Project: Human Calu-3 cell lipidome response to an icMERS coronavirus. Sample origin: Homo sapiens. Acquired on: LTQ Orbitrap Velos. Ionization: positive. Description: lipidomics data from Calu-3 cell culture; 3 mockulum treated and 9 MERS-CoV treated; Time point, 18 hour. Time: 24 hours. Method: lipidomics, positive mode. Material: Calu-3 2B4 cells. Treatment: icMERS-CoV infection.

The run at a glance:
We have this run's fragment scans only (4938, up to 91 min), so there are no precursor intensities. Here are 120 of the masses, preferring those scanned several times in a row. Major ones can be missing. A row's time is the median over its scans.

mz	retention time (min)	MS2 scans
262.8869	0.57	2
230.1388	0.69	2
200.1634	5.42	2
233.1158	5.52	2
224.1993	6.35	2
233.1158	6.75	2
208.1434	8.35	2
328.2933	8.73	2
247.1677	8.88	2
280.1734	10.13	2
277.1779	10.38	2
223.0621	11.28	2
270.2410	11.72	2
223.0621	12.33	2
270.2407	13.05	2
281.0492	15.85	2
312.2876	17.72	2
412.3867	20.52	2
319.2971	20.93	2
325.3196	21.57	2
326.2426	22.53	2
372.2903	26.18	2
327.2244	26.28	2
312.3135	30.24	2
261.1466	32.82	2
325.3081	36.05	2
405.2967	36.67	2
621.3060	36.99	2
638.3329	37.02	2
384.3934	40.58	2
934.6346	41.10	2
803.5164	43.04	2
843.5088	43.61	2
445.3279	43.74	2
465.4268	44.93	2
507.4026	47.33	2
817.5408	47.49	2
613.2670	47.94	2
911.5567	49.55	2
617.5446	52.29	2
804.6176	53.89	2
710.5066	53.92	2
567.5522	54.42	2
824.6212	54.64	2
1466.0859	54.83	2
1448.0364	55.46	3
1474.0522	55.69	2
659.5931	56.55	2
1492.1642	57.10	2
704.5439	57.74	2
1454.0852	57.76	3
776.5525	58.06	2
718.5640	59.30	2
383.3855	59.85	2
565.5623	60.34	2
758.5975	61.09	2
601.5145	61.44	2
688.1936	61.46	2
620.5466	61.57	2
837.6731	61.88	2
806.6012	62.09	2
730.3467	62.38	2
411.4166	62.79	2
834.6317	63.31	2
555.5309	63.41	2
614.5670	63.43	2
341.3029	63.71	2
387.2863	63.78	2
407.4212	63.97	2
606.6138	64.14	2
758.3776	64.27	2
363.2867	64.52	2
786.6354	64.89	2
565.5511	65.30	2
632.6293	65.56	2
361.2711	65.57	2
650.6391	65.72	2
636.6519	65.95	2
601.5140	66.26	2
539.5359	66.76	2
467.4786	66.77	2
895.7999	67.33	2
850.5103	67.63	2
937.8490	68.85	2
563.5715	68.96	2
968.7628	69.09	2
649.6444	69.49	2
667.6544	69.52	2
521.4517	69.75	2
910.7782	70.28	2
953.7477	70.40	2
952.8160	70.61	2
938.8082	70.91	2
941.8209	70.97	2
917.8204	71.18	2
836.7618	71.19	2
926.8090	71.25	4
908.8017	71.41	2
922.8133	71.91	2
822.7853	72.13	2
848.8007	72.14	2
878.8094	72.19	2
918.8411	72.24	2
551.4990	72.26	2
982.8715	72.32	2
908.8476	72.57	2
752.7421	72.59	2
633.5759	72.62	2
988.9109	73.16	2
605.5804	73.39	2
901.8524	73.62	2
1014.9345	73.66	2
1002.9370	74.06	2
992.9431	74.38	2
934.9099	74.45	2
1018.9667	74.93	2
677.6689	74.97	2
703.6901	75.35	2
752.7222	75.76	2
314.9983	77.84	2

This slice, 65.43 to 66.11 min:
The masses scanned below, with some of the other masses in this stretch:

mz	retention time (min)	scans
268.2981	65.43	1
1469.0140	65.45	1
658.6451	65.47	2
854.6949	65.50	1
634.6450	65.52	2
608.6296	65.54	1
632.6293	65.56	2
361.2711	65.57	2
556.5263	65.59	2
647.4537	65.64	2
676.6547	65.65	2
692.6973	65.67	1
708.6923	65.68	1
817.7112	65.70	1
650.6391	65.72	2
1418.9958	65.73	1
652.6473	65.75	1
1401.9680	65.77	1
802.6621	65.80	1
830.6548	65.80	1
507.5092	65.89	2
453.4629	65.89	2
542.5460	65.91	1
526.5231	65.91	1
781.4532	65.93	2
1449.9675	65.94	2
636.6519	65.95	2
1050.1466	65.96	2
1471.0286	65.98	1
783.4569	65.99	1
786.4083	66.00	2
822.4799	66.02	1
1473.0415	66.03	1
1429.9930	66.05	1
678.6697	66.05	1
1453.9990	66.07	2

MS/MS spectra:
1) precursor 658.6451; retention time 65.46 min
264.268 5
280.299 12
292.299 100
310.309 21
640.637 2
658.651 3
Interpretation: Composition C44H84NO2+; not identified further. Class: Sphingolipids.
Assigned peaks: 658.651 C44H84NO2+ (precursor) | 310.309 C20H40NO+ | 292.299 C20H38N+ | 280.299 C19H38N+ | 264.268 C18H34N+

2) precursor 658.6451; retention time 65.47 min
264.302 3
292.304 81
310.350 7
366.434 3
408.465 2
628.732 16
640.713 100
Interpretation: Composition C44H84NO2+; not identified further. This scan alone may not settle the call. Some main peaks are unassigned, so the spectrum may be mixed.

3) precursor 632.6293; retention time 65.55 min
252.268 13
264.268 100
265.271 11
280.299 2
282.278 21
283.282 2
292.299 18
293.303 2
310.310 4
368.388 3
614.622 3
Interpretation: ceramide; Cer 18:1;O2/24:0; C42H83NO3; [M+H-H2O]+.
Assigned peaks: 292.299 C20H38N+ | 282.278 C18H36NO+ | 264.268 C18H34N+ | 252.268 C17H34N+

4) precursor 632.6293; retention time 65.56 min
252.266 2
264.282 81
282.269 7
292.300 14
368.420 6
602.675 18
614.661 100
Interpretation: Composition C42H82NO2+; not identified further. This scan alone may not settle the call.

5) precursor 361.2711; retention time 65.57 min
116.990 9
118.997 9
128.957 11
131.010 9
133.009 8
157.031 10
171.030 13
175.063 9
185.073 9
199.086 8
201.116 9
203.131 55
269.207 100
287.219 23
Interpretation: Composition C23H37O3+; not identified further. This scan alone may not settle the call. Some main peaks are unassigned, so the spectrum may be mixed.

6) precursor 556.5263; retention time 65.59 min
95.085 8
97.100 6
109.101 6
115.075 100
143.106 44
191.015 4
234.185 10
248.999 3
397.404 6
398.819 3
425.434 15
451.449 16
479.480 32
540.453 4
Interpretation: Ion C34H70NO4+, likely [M+NH4]+ of C34H66O4; structure open. Class: Fatty Acyls.
Assigned peaks: 479.480 C32H63O2+ | 451.449 C30H59O2+ | 425.434 C28H57O2+ | 397.404 C26H53O2+ | 234.185 C15H24NO+ | 143.106 C8H15O2+ | 115.075 C6H11O2+ | 109.101 C8H13+ | 97.100 C7H13+ | 95.085 C7H11+

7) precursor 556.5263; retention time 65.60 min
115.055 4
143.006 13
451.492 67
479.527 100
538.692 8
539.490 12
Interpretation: Best ion formula, uncertain: C34H70NO4+. This scan alone may not settle the call.

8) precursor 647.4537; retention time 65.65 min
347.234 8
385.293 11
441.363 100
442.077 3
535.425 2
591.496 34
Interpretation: [M+H]+ of C42H63O3P; best candidate, uncertain: Irgafos 168, CC(C)(C)c1ccc(OP(Oc2ccc(C(C)(C)C)cc2C(C)(C)C)Oc2ccc(C(C)(C)C)cc2C(C)(C)C)c(C(C)(C)C)c1. Class: Benzene and substituted derivatives. This scan alone may not settle the call.
Ranked candidates for C42H63O3P [M+H]+: Irgafos 168, CC(C)(C)c1ccc(OP(Oc2ccc(C(C)(C)C)cc2C(C)(C)C)Oc2ccc(C(C)(C)C)cc2C(C)(C)C)c(C(C)(C)C)c1, p=53% | tris(3,5-ditert-butylphenyl) phosphite, CC(C)(C)c1cc(OP(Oc2cc(C(C)(C)C)cc(C(C)(C)C)c2)Oc2cc(C(C)(C)C)cc(C(C)(C)C)c2)cc(C(C)(C)C)c1, p=3% | other, p=44%

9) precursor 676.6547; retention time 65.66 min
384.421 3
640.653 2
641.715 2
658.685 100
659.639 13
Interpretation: Likely inorganic or metal-containing ion.

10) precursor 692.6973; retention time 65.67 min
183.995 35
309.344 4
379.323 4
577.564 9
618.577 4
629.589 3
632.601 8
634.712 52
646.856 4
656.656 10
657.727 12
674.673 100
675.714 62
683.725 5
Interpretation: Likely inorganic or metal-containing ion.

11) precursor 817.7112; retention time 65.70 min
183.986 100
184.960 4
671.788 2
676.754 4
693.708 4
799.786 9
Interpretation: Best ion formula, uncertain: C47H98N2O6P+. This ion alone may not settle the call. Some main peaks are unassigned, so the spectrum may be mixed.

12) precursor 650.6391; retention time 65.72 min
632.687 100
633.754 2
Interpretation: Best ion formula, uncertain: C42H84NO3+. This scan alone may not settle the call. Some main peaks are unassigned, so the spectrum may be mixed.

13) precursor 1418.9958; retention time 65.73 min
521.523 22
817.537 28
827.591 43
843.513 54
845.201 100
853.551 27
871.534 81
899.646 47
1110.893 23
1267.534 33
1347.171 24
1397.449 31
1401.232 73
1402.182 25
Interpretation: Best ion formula, uncertain: C77H146NO17P2+. Some main peaks are unassigned, so the spectrum may be mixed.

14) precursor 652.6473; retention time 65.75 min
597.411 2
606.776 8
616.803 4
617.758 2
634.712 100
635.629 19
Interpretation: Likely inorganic or metal-containing ion.

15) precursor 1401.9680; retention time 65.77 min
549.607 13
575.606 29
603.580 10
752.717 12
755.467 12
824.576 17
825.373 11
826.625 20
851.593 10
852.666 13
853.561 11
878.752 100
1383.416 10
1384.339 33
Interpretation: Best ion formula, uncertain: C77H143O17P2+. This ion alone may not settle the call. Some main peaks are unassigned, so the spectrum may be mixed.

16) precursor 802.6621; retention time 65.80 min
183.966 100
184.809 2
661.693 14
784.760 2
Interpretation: Best ion formula, uncertain: C46H93NO7P+. This scan alone may not settle the call. Some main peaks are unassigned, so the spectrum may be mixed.

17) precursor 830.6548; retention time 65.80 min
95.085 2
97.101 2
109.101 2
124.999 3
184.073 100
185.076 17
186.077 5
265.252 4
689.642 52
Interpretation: Composition C47H93NO8P+; not identified further. Class: Glycerophospholipids.
Assigned peaks: 689.642 C45H85O4+ | 184.073 C5H15NO4P+

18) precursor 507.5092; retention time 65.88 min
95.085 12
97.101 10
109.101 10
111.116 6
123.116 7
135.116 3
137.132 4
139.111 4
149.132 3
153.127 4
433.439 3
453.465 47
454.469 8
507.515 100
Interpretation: Candidate ion formulas, none certain: C34H67O2+ 0.84. Assuming C34H67O2+: fragments: 453.465 C30H61O2+, 433.439 C30H57O+, 153.127 C10H17O+, 149.132 C11H17+, 139.111 C9H15O+, 137.132 C10H17+, 135.116 C10H15+, 123.116 C9H15+, 111.116 C8H15+, 109.101 C8H13+, 97.101 C7H13+, 95.085 C7H11+. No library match.

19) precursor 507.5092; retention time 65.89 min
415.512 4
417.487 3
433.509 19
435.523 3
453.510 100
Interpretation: Best ion formula, uncertain: C34H67O2+. This scan alone may not settle the call. Some main peaks are unassigned, so the spectrum may be mixed.

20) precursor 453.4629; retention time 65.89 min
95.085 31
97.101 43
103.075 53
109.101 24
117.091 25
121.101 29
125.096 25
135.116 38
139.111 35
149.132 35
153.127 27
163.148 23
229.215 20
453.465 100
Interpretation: Best ion formula, uncertain: C30H61O2+. Class: Fatty Acyls.
Assigned peaks: 453.465 C30H61O2+ (precursor) | 229.215 C14H29O2+ | 163.148 C12H19+ | 153.127 C10H17O+ | 149.132 C11H17+ | 139.111 C9H15O+ | 135.116 C10H15+ | 125.096 C8H13O+ | 121.101 C9H13+ | 117.091 C6H13O2+ | 109.101 C8H13+ | 103.075 C5H11O2+ | 97.101 C7H13+ | 95.085 C7H11+

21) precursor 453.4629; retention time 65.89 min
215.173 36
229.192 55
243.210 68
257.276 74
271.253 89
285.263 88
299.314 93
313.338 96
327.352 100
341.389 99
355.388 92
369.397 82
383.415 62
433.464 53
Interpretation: Best ion formula, uncertain: C30H61O2+. Some main peaks are unassigned, so the spectrum may be mixed.

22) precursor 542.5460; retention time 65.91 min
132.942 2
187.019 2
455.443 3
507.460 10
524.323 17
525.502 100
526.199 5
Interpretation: Best ion formula, uncertain: C34H72NO3+. This scan alone may not settle the call. Some main peaks are unassigned, so the spectrum may be mixed.

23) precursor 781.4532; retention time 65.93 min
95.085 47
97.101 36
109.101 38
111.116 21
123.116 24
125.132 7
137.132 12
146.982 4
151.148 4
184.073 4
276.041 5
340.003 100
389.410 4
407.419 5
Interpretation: By mass alone: 137.132 C10H17+, 125.132 C9H17+, 123.116 C9H15+, 111.116 C8H15+, 109.101 C8H13+, 97.101 C7H13+, 95.085 C7H11+. No formula scored well. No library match.

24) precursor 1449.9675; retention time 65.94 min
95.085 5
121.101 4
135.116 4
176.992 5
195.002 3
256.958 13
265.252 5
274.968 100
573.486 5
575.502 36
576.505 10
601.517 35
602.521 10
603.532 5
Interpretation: Best ion formula, uncertain: C79H144NaO17P2+.
Assigned peaks: 274.968 C3H10NaO9P2+ | 265.252 C18H33O+ | 256.958 C3H8NaO8P2+ | 176.992 C3H7NaO5P+ | 95.085 C7H11+

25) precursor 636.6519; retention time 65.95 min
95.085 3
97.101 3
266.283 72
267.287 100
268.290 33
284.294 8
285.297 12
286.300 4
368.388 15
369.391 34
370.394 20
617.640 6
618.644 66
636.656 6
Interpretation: Best ion formula, uncertain: C42H84NO2+. What was isolated is the M+2 isotope of that ion.

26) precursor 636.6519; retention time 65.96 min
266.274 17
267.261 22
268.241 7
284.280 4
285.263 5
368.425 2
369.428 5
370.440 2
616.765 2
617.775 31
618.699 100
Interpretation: Likely inorganic or metal-containing ion. This scan alone may not settle the call.

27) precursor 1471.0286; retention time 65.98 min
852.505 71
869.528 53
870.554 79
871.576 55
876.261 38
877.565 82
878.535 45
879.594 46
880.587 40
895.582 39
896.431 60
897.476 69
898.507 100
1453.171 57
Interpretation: Best ion formula, uncertain: C81H150NO17P2+. This scan alone may not settle the call. Some main peaks are unassigned, so the spectrum may be mixed.

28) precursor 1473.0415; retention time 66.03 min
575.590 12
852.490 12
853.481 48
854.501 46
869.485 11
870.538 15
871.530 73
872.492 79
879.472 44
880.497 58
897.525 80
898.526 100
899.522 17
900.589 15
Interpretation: Best ion formula, uncertain: C81H152NO17P2+. This scan alone may not settle the call. Some main peaks are unassigned, so the spectrum may be mixed.

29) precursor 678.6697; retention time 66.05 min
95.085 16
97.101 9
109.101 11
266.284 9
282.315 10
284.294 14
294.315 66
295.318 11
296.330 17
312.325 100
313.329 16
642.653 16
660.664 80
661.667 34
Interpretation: A weak lead: Cer 44:1;O2, C44H87NO3, [M+H]+.
Assigned peaks: 660.664 C44H86NO2+ | 642.653 C44H84NO+ | 312.325 C20H42NO+ | 296.330 C20H42N+ | 294.315 C20H40N+ | 284.294 C18H38NO+ | 282.315 C19H40N+ | 266.284 C18H36N+ | 109.101 C8H13+ | 97.101 C7H13+ | 95.085 C7H11+

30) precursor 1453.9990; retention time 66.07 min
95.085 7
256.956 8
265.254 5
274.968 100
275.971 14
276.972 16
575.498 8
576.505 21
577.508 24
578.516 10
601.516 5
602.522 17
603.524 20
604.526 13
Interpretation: Best ion formula, uncertain: C81H147O17P2+. This ion alone may not settle the call.

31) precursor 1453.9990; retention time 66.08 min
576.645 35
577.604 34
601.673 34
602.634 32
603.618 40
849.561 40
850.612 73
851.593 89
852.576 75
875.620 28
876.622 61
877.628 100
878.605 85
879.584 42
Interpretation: Best ion formula, uncertain: C81H147O17P2+. This ion alone may not settle the call. Some main peaks are unassigned, so the spectrum may be mixed.

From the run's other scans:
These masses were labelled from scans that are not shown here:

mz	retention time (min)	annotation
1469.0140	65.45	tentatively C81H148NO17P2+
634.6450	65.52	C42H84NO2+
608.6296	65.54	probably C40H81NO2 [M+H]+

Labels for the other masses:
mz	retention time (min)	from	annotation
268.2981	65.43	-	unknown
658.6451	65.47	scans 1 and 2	C44H84NO2+
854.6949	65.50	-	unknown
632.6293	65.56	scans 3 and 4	Cer 18:1;O2/24:0, C42H83NO3 [M+H-H2O]+
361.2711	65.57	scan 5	probably C23H37O3+ (the spectrum may be mixed)
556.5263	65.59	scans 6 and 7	probably C34H66O4 [M+NH4]+
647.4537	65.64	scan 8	tentatively Irgafos 168, C42H63O3P [M+H]+, usually a lab contaminant
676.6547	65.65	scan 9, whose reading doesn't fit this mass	unknown
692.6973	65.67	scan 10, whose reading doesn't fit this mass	unknown
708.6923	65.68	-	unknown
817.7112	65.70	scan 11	tentatively C47H98N2O6P+ (the spectrum may be mixed)
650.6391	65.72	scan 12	tentatively C42H84NO3+ (the spectrum may be mixed)
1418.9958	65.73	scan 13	tentatively C77H146NO17P2+ (the spectrum may be mixed)
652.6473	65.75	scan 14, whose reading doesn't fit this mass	unknown
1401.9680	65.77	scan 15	tentatively C77H143O17P2+ (the spectrum may be mixed)
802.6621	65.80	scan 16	tentatively C46H93NO7P+ (the spectrum may be mixed)
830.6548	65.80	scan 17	C47H93NO8P+
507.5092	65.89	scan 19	tentatively C34H67O2+ (the spectrum may be mixed)
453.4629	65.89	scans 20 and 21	tentatively C30H61O2+
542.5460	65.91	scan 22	tentatively C34H72NO3+ (the spectrum may be mixed)
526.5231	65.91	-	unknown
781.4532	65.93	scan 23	unknown
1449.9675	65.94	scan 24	tentatively C79H144NaO17P2+
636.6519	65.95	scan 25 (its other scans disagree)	perhaps an isotope peak of C42H84NO2+
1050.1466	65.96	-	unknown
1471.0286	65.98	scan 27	tentatively C81H150NO17P2+ (the spectrum may be mixed)
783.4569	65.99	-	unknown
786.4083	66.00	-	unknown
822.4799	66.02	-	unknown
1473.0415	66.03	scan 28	tentatively C81H152NO17P2+ (the spectrum may be mixed)
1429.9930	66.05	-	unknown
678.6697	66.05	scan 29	tentatively Cer 44:1;O2, C44H87NO3 [M+H]+
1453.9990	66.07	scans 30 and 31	tentatively C81H147O17P2+